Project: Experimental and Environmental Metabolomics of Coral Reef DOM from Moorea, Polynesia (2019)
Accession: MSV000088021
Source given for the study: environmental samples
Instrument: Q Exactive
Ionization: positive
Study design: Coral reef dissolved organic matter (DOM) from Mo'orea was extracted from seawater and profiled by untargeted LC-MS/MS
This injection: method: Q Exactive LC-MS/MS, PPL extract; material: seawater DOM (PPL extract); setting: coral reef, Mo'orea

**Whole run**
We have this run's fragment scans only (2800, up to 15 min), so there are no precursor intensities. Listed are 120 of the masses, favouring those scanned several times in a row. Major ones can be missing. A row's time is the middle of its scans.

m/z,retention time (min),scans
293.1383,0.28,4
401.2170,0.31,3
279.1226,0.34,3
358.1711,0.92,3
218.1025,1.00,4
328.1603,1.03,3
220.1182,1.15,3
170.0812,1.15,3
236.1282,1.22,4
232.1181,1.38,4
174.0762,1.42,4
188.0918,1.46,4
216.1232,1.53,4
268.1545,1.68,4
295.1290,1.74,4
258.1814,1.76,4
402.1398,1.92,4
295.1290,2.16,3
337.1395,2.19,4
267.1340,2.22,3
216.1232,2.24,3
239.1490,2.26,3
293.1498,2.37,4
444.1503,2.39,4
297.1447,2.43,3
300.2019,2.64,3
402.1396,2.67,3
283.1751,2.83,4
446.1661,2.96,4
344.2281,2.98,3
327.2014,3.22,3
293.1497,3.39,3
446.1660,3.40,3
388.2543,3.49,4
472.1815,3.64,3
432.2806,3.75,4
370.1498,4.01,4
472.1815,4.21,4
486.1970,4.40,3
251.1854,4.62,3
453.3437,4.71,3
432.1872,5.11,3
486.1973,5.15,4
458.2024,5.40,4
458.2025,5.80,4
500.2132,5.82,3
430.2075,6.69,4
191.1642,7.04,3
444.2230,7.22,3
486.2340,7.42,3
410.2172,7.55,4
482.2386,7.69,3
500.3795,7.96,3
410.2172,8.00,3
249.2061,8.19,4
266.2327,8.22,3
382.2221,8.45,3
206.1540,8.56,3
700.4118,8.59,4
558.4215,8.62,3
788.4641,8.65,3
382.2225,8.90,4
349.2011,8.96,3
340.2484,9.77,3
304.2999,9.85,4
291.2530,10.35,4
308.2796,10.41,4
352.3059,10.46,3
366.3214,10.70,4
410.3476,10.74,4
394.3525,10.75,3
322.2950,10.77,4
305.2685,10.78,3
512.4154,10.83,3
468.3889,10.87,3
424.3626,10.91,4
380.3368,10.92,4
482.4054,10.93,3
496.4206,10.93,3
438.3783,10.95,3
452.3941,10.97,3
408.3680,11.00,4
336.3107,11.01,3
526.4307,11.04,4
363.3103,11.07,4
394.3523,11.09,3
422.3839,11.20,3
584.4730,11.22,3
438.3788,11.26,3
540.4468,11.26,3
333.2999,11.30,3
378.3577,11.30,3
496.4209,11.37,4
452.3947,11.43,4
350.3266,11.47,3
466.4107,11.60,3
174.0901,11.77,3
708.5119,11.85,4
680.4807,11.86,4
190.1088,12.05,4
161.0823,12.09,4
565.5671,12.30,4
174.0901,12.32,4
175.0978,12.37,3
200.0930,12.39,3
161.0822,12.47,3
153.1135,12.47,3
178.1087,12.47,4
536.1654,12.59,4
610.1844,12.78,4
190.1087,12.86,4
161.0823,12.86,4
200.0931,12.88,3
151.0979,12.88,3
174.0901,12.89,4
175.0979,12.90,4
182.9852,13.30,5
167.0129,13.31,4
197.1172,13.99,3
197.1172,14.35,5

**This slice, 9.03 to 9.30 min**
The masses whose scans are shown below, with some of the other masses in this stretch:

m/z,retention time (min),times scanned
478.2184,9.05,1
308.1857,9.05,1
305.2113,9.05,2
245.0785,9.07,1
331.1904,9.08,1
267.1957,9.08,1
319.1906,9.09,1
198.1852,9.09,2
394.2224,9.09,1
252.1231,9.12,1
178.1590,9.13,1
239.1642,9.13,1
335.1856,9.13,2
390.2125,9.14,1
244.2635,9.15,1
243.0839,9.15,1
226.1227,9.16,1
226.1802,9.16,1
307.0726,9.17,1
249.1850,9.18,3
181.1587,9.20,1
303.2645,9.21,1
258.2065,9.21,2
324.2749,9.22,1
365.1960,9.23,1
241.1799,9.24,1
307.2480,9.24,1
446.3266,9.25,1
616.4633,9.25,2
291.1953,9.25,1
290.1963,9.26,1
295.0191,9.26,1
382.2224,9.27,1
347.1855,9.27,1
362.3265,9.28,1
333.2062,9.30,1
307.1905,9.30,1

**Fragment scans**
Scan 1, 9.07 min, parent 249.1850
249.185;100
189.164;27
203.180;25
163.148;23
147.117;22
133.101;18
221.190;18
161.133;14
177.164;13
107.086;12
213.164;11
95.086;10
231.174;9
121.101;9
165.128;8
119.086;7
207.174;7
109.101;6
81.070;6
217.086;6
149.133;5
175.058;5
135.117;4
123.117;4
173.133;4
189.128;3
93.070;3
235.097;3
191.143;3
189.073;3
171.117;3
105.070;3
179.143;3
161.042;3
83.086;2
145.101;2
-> The ion is C16H25O2+.
Peak assignments: 81.070 C6H9+; 83.086 C6H11+; 93.070 C7H9+; 95.086 C7H11+; 105.070 C8H9+; 107.086 C8H11+; 109.101 C8H13+; 119.086 C9H11+; 121.101 C9H13+; 123.117 C9H15+; 133.101 C10H13+; 135.117 C10H15+; 145.101 C11H13+; 147.117 C11H15+; 149.133 C11H17+; 161.133 C12H17+ (C4H8O2 lost); 163.148 C12H19+ (C4H6O2 lost); 165.128 C11H17O+ (C5H8O lost); 171.117 C13H15+; 173.133 C13H17+ (C3H8O2 lost); 177.164 C13H21+ (C3H4O2 lost); 179.143 C12H19O+ (C4H6O lost); 189.128 C13H17O+ (C3H8O lost); 189.164 C14H21+ (C2H4O2 lost); 191.143 C13H19O+ (C3H6O lost); 203.180 C15H23+ (CH2O2 lost); 207.174 C14H23O+ (C2H2O lost); 213.164 C16H21+ (2 H2O lost); 221.190 C15H25O+ (CO lost); 231.174 C16H23O+ (H2O lost); 249.185 C16H25O2+ precursor

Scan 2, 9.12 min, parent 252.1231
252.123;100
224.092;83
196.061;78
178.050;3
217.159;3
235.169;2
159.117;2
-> The ion is C13H18NO4+. Class: Pyridines and derivatives.
Peak assignments: 196.061 C9H10NO4+ (C4H8 lost); 224.092 C11H14NO4+ (C2H4 lost); 252.123 C13H18NO4+ precursor

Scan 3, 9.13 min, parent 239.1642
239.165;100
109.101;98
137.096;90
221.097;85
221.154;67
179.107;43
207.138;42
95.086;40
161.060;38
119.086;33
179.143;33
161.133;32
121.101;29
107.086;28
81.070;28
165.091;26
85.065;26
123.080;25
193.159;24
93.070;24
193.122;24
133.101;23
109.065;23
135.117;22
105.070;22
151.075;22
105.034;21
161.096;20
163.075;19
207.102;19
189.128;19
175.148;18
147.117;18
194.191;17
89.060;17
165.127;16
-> Likely formula C14H22O3 ([M+H]+, ion C14H23O3+).
Peak assignments: 81.070 C6H9+; 85.065 C5H9O+; 93.070 C7H9+; 95.086 C7H11+; 105.034 C7H5O+; 105.070 C8H9+; 107.086 C8H11+; 109.065 C7H9O+; 109.101 C8H13+; 119.086 C9H11+; 121.101 C9H13+; 123.080 C8H11O+; 133.101 C10H13+; 135.117 C10H15+; 137.096 C9H13O+; 147.117 C11H15+ (C3H8O3 lost); 151.075 C9H11O2+ (C5H12O lost); 161.096 C11H13O+; 161.133 C12H17+ (C2H6O3 lost); 165.091 C10H13O2+ (C4H10O lost); 165.127 C11H17O+ (C3H6O2 lost); 175.148 C13H19+ (CH2O2 + H2O lost); 179.107 C11H15O2+ (C3H8O lost); 179.143 C12H19O+ (C2H4O2 lost); 189.128 C13H17O+; 193.122 C12H17O2+ (C2H6O lost); 193.159 C13H21O+ (CH2O2 lost); 207.138 C13H19O2+ (CH4O lost); 221.154 C14H21O2+ (H2O lost); 239.165 C14H23O3+ precursor

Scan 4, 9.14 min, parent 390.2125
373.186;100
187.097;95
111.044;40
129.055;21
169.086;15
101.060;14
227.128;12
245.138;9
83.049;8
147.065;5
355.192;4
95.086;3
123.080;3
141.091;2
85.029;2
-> The ion is C18H32NO8+.
Peak assignments: 83.049 C5H7O+; 101.060 C5H9O2+; 111.044 C6H7O2+; 129.055 C6H9O3+; 147.065 C6H11O4+; 169.086 C9H13O3+; 187.097 C9H15O4+; 227.128 C12H19O4+; 245.138 C12H21O5+; 373.186 C18H29O8+ (NH3 lost)

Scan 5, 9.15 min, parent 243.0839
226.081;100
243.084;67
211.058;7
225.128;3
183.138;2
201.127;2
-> Likely formula C15H14OS ([M+H]+, ion C15H15OS+).
Peak assignments: 211.058 C14H11S+ (CH4O lost); 226.081 C15H14S+•; 243.084 C15H15OS+ precursor
Structure candidates for C15H14OS [M+H]+, most likely first: 9,9-dimethylthioxanthene 10-oxide, CC1(C)c2ccccc2S(=O)c2ccccc21: 10%; 2,7-dimethyl-9H-thioxanthene 10-oxide, Cc1ccc2c(c1)Cc1cc(C)ccc1S2=O: 7%; 2-ethyl-8-methyldibenzothiophene 5-oxide, CCc1ccc2c(c1)-c1cc(C)ccc1S2=O: 4%; 1,2-dimethyl-9H-thioxanthene 10-oxide, Cc1ccc2c(c1C)Cc1ccccc1S2=O: 4%; other: 75%

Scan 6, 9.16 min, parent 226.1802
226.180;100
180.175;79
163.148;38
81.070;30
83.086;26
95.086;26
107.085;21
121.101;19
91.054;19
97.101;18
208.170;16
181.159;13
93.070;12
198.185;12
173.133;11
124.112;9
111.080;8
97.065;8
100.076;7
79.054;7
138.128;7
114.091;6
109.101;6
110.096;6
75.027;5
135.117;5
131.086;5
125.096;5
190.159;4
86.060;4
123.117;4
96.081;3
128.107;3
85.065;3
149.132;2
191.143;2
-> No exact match. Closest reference: Brassylic acid, O=C(O)CCCCCCCCCCCC(=O)O ([M+H-H2O]+ 227.1642), shifted by -0.9840 (+HN -O). That gives C13H24NO2+. Likely change: O replaced by NH (such as acid to amide). The formula is firmer than the structure.
Peak assignments: 79.054 C6H7+; 81.070 C6H9+; 83.086 C6H11+; 85.065 C5H9O+; 91.054 C7H7+; 93.070 C7H9+; 95.086 C7H11+; 96.081 C6H10N+; 97.065 C6H9O+; 97.101 C7H13+; 100.076 C5H10NO+; 107.085 C8H11+; 109.101 C8H13+; 110.096 C7H12N+; 111.080 C7H11O+; 114.091 C6H12NO+; 121.101 C9H13+; 123.117 C9H15+; 124.112 C8H14N+; 125.096 C8H13O+; 128.107 C7H14NO+ (C6H10O lost); 131.086 C10H11+; 135.117 C10H15+ (C3H9NO2 lost); 138.128 C9H16N+ (C4H8O2 lost); 149.132 C11H17+ (C2H7NO2 lost); 163.148 C12H19+ (CH5NO2 lost); 173.133 C13H17+ (2 H2O + NH3 lost); 180.175 C12H22N+ (CH2O2 lost); 181.159 C12H21O+ (CH3NO lost); 190.159 C13H20N+ (2 H2O lost); 191.143 C13H19O+ (H2O + NH3 lost); 208.170 C13H22NO+ (H2O lost); 226.180 C13H24NO2+ precursor

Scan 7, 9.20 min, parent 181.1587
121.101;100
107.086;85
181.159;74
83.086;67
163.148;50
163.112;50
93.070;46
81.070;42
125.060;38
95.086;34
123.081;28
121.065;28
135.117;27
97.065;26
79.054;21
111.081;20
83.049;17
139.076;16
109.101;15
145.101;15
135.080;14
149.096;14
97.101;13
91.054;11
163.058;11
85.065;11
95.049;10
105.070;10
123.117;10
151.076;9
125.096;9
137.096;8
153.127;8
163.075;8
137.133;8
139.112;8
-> The ion is C12H21O+.
Peak assignments: 79.054 C6H7+; 81.070 C6H9+; 83.049 C5H7O+ (C7H14 lost); 83.086 C6H11+ (C6H10O lost); 85.065 C5H9O+ (C7H12 lost); 91.054 C7H7+; 93.070 C7H9+ (C5H12O lost); 95.049 C6H7O+ (C6H14 lost); 95.086 C7H11+ (C5H10O lost); 97.065 C6H9O+ (C6H12 lost); 97.101 C7H13+ (C5H8O lost); 107.086 C8H11+ (C4H10O lost); 109.101 C8H13+ (C4H8O lost); 111.081 C7H11O+ (C5H10 lost); 121.101 C9H13+ (C3H8O lost); 123.081 C8H11O+ (C4H10 lost); 123.117 C9H15+ (C3H6O lost); 125.096 C8H13O+ (C4H8 lost); 135.117 C10H15+ (C2H6O lost); 137.096 C9H13O+ (C3H8 lost); 137.133 C10H17+ (C2H4O lost); 139.112 C9H15O+ (C3H6 lost); 153.127 C10H17O+ (C2H4 lost); 163.148 C12H19+ (H2O lost); 181.159 C12H21O+ precursor

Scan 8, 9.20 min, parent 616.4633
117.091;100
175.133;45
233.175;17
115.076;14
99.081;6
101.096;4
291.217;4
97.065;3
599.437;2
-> PPG (10), CC(O)COC(C)COC(C)COC(C)COC(C)COC(C)COC(C)COC(C)COC(C)COC(C)CO or a close isomer (C30H62O11, [M+NH4]+). Class: Organooxygen compounds.
Peak assignments: 99.081 C6H11O+; 101.096 C6H13O+; 115.076 C6H11O2+; 117.091 C6H13O2+; 175.133 C9H19O3+; 233.175 C12H25O4+
Structure candidates for C30H62O11 [M+NH4]+, most likely first: PPG (10), CC(O)COC(C)COC(C)COC(C)COC(C)COC(C)COC(C)COC(C)COC(C)COC(C)CO: 48%; CC(O)COC(C)COC(C)COC(C)COC(C)COCC(C)OCC(C)OCC(C)OCC(C)OCC(C)O: 10%; other: 42%

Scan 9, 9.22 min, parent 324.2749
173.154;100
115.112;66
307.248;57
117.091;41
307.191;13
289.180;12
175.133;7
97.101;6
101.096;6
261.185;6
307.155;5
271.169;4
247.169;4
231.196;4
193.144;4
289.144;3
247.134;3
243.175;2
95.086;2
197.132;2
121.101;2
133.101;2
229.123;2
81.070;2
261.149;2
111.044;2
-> Likely formula C16H34O5 ([M+NH4]+, ion C16H38NO5+). Class: Organooxygen compounds.
Peak assignments: 97.101 C7H13+; 101.096 C6H13O+; 115.112 C7H15O+; 117.091 C6H13O2+; 173.154 C10H21O2+; 175.133 C9H19O3+; 193.144 C9H21O4+; 231.196 C13H27O3+; 307.248 C16H35O5+ (NH3 lost)
Structure candidates for C16H34O5 [M+NH4]+, most likely first: CCCCOCC(C)OCC(C)OCC(C)OCC(C)O: 45%; 3-[3-[3-(3-butoxypropoxy)propoxy]propoxy]propan-1-ol, CCCCOCCCOCCCOCCCOCCCO: 16%; 2-[2-[2-(2-butoxypropoxy)propoxy]propoxy]propan-1-ol, CCCCOC(C)COC(C)COC(C)COC(C)CO: 4%; other: 35%

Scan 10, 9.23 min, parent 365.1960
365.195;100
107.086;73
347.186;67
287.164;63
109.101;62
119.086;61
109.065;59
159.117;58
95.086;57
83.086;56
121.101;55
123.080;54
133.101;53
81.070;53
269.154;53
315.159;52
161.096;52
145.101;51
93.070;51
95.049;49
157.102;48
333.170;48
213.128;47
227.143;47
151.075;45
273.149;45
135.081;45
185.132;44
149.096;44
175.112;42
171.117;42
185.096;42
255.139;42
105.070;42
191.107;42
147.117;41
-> The ion is C20H29O6+.
Peak assignments: 81.070 C6H9+; 83.086 C6H11+; 93.070 C7H9+; 95.049 C6H7O+; 95.086 C7H11+; 105.070 C8H9+; 107.086 C8H11+; 109.065 C7H9O+; 109.101 C8H13+; 119.086 C9H11+; 121.101 C9H13+; 123.080 C8H11O+; 133.101 C10H13+; 135.081 C9H11O+; 145.101 C11H13+; 147.117 C11H15+; 149.096 C10H13O+; 151.075 C9H11O2+; 157.102 C12H13+; 159.117 C12H15+; 161.096 C11H13O+; 171.117 C13H15+; 175.112 C12H15O+; 185.096 C13H13O+; 185.132 C14H17+; 191.107 C12H15O2+; 213.128 C15H17O+; 227.143 C16H19O+; 255.139 C17H19O2+; 269.154 C18H21O2+; 273.149 C17H21O3+ (C3H8O3 lost); 287.164 C18H23O3+ (C2H6O3 lost); 315.159 C19H23O4+; 333.170 C19H25O5+ (CH4O lost); 347.186 C20H27O5+ (H2O lost); 365.195 C20H29O6+ precursor

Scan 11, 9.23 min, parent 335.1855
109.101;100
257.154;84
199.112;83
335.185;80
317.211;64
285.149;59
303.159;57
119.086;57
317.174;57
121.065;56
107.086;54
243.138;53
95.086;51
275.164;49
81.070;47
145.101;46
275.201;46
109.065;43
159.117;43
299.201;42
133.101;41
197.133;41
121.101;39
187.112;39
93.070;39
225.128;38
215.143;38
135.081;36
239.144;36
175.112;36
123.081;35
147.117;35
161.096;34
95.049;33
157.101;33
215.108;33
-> The ion is C19H27O5+.
Peak assignments: 81.070 C6H9+; 93.070 C7H9+; 95.049 C6H7O+; 95.086 C7H11+; 107.086 C8H11+; 109.065 C7H9O+; 109.101 C8H13+; 119.086 C9H11+; 121.065 C8H9O+; 121.101 C9H13+; 123.081 C8H11O+; 133.101 C10H13+; 135.081 C9H11O+; 145.101 C11H13+; 147.117 C11H15+; 157.101 C12H13+; 159.117 C12H15+; 161.096 C11H13O+; 175.112 C12H15O+; 187.112 C13H15O+; 197.133 C15H17+; 199.112 C14H15O+; 215.108 C14H15O2+; 215.143 C15H19O+; 225.128 C16H17O+; 239.144 C17H19O+; 243.138 C16H19O2+ (C3H8O3 lost); 257.154 C17H21O2+ (C2H6O3 lost); 275.164 C17H23O3+ (C2H4O2 lost); 285.149 C18H21O3+; 303.159 C18H23O4+ (CH4O lost); 317.174 C19H25O4+ (H2O lost); 335.185 C19H27O5+ precursor

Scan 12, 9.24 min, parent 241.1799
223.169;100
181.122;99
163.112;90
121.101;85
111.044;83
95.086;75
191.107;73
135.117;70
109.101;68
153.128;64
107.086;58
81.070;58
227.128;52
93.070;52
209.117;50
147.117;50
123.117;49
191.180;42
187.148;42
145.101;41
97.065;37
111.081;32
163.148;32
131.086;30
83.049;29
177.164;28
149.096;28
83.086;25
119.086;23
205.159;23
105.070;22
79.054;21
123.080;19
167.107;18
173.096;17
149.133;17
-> The ion is C14H25O3+.
Peak assignments: 79.054 C6H7+; 81.070 C6H9+; 83.049 C5H7O+; 83.086 C6H11+; 93.070 C7H9+; 95.086 C7H11+; 97.065 C6H9O+; 105.070 C8H9+; 107.086 C8H11+; 109.101 C8H13+; 111.044 C6H7O2+; 111.081 C7H11O+; 119.086 C9H11+; 121.101 C9H13+; 123.080 C8H11O+; 123.117 C9H15+; 131.086 C10H11+; 135.117 C10H15+; 145.101 C11H13+; 147.117 C11H15+; 149.133 C11H17+ (C3H8O3 lost); 153.128 C10H17O+ (C4H8O2 lost); 163.112 C11H15O+; 163.148 C12H19+ (C2H6O3 lost); 167.107 C10H15O2+ (C4H10O lost); 177.164 C13H21+ (CH2O2 + H2O lost); 181.122 C11H17O2+ (C3H8O lost); 187.148 C14H19+ (3 H2O lost); 205.159 C14H21O+ (2 H2O lost); 223.169 C14H23O2+ (H2O lost)

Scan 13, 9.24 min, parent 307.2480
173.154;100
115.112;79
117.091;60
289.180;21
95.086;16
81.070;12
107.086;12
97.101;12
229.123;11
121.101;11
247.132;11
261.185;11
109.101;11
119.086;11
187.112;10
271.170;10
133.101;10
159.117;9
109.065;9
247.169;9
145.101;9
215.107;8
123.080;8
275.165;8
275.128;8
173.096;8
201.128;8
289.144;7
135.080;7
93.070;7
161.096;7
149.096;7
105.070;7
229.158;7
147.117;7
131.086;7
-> Appears at about the same time as scan 9, and together they fit one molecule, C16H34O5, as [M+NH4]+ there and [M+H]+ here. The ion is then C16H35O5+.
Peak assignments: 81.070 C6H9+; 93.070 C7H9+; 95.086 C7H11+; 97.101 C7H13+; 105.070 C8H9+; 107.086 C8H11+; 109.065 C7H9O+; 109.101 C8H13+; 115.112 C7H15O+; 117.091 C6H13O2+; 119.086 C9H11+; 121.101 C9H13+; 123.080 C8H11O+; 131.086 C10H11+; 133.101 C10H13+; 135.080 C9H11O+; 145.101 C11H13+; 147.117 C11H15+; 149.096 C10H13O+; 159.117 C12H15+; 173.154 C10H21O2+
Structure candidates for C16H34O5 [M+H]+, most likely first: CCCCOCC(C)OCC(C)OCC(C)OCC(C)O: 9%; 2-[2-[2-(2-butoxypropoxy)propoxy]propoxy]propan-1-ol, CCCCOC(C)COC(C)COC(C)COC(C)CO: 3%; other: 88%

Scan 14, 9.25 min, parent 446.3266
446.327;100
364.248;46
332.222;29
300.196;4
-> The ion is C27H44NO4+.
Peak assignments: 300.196 C19H26NO2+; 332.222 C20H30NO3+; 364.248 C21H34NO4+ (C6H10 lost); 446.327 C27H44NO4+ precursor

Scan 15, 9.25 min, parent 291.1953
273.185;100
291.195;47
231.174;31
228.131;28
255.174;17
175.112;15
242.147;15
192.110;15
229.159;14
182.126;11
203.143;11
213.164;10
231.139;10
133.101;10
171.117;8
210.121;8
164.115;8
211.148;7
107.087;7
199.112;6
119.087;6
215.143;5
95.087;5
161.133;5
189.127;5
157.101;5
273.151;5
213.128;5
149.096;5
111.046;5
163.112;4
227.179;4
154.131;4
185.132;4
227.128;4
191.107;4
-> Likely formula C18H26O3 ([M+H]+, ion C18H27O3+).
Peak assignments: 133.101 C10H13+; 149.096 C10H13O+; 157.101 C12H13+; 161.133 C12H17+; 163.112 C11H15O+; 171.117 C13H15+; 175.112 C12H15O+; 185.132 C14H17+; 189.127 C13H17O+; 191.107 C12H15O2+; 203.143 C14H19O+ (C4H8O2 lost); 211.148 C16H19+; 213.128 C15H17O+; 213.164 C16H21+ (C2H6O3 lost); 215.143 C15H19O+ (C3H8O2 lost); 227.179 C17H23+ (CH2O2 + H2O lost); 229.159 C16H21O+ (C2H6O2 lost); 231.139 C15H19O2+ (C3H8O lost); 231.174 C16H23O+ (C2H4O2 lost); 255.174 C18H23O+ (2 H2O lost); 273.185 C18H25O2+ (H2O lost); 291.195 C18H27O3+ precursor

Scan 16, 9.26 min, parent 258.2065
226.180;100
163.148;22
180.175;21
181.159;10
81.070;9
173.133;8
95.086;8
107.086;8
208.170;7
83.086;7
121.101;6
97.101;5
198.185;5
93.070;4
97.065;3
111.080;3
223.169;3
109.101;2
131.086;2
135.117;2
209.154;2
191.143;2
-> The ion is C14H28NO3+.
Peak assignments: 81.070 C6H9+; 83.086 C6H11+; 95.086 C7H11+; 97.101 C7H13+; 107.086 C8H11+; 121.101 C9H13+; 163.148 C12H19+; 173.133 C13H17+; 180.175 C12H22N+ (C2H6O3 lost); 181.159 C12H21O+ (C2H7NO2 lost); 198.185 C12H24NO+ (C2H4O2 lost); 208.170 C13H22NO+; 226.180 C13H24NO2+ (CH4O lost)

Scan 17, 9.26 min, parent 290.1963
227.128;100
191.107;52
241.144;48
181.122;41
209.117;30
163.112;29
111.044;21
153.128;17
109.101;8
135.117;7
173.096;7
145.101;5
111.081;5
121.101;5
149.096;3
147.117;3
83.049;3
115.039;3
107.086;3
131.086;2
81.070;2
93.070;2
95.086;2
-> Level 3: related to the [M+NH4]+ ion of 4-Oxododecanedioic acid, O=C(O)CCCCCCCC(=O)CCC(=O)O, with +C2H4 (+28.0313 Da). Ion C14H28NO5+, neutral C14H24O5. Treat the relationship as a lead only.
Peak assignments: 83.049 C5H7O+; 93.070 C7H9+; 95.086 C7H11+; 107.086 C8H11+; 109.101 C8H13+; 111.044 C6H7O2+; 111.081 C7H11O+; 121.101 C9H13+; 135.117 C10H15+; 145.101 C11H13+; 147.117 C11H15+; 149.096 C10H13O+; 153.128 C10H17O+; 163.112 C11H15O+; 173.096 C12H13O+; 181.122 C11H17O2+; 191.107 C12H15O2+; 209.117 C12H17O3+; 227.128 C12H19O4+

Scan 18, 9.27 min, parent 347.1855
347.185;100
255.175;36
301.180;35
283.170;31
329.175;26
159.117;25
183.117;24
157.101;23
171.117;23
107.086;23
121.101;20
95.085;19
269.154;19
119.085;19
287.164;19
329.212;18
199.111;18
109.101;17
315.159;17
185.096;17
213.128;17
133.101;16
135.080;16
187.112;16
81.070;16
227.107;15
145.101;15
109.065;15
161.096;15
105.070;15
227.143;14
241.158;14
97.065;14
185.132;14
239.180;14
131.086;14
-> The ion is C20H27O5+.
Peak assignments: 81.070 C6H9+; 95.085 C7H11+; 97.065 C6H9O+; 105.070 C8H9+; 107.086 C8H11+; 109.065 C7H9O+; 109.101 C8H13+; 119.085 C9H11+; 121.101 C9H13+; 131.086 C10H11+; 133.101 C10H13+; 135.080 C9H11O+; 145.101 C11H13+; 157.101 C12H13+; 159.117 C12H15+; 161.096 C11H13O+; 171.117 C13H15+; 183.117 C14H15+; 185.096 C13H13O+; 185.132 C14H17+; 187.112 C13H15O+; 199.111 C14H15O+; 213.128 C15H17O+; 227.107 C15H15O2+; 227.143 C16H19O+; 239.180 C18H23+; 241.158 C17H21O+; 255.175 C18H23O+ (C2H4O4 lost); 269.154 C18H21O2+ (C2H6O3 lost); 283.170 C19H23O2+ (CH2O2 + H2O lost); 287.164 C18H23O3+ (C2H4O2 lost); 301.180 C19H25O3+ (CH2O2 lost); 315.159 C19H23O4+ (CH4O lost); 329.175 C20H25O4+ (H2O lost); 347.185 C20H27O5+ precursor

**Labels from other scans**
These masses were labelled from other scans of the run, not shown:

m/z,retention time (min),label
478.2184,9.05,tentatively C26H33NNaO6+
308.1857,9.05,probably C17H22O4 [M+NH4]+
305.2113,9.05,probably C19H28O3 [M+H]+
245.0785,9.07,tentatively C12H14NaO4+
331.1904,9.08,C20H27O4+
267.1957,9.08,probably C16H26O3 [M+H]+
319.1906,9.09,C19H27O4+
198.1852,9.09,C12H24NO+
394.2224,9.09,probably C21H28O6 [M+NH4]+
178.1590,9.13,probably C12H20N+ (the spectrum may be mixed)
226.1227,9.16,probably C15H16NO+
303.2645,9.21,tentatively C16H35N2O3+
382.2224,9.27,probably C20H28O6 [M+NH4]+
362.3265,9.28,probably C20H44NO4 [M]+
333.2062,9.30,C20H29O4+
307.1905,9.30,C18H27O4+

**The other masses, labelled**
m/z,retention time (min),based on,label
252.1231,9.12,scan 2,C13H18NO4+
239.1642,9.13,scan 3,probably C14H22O3 [M+H]+
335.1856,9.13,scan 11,C19H27O5+
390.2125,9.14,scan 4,C18H32NO8+
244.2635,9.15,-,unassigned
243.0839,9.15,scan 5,probably C15H14OS [M+H]+
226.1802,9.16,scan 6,C13H24NO2+
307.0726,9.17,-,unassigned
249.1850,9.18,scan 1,C16H25O2+
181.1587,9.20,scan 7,C12H21O+
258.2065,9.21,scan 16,C14H28NO3+
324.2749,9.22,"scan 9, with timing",probably [M+NH4]+ of the molecule that gives 307.2480 (C16H34O5)
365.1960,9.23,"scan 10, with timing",probably [M+H]+ of the molecule that gives 382.2224 (C20H28O6)
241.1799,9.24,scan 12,C14H25O3+
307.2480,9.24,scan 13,probably C16H34O5 [M+H]+
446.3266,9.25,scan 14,C27H44NO4+
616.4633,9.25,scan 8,"PPG (10) or an isomer, C30H62O11 [M+NH4]+, usually a lab contaminant"
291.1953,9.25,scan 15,probably C18H26O3 [M+H]+
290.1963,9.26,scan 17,probably C14H24O5 [M+NH4]+
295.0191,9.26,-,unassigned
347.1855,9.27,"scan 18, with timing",probably [M+H-H2O]+ of the molecule that gives 382.2224 (C20H28O6)

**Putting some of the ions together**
- At 9.24 min, 2 masses probably come from one molecule, C16H34O5: 307.2480 [M+H]+ and 324.2749 [M+NH4]+.
- At 9.27 min, 3 masses probably come from one molecule, C20H28O6: 382.2224 [M+NH4]+, 365.1960 [M+H]+ and 347.1855 [M+H-H2O]+.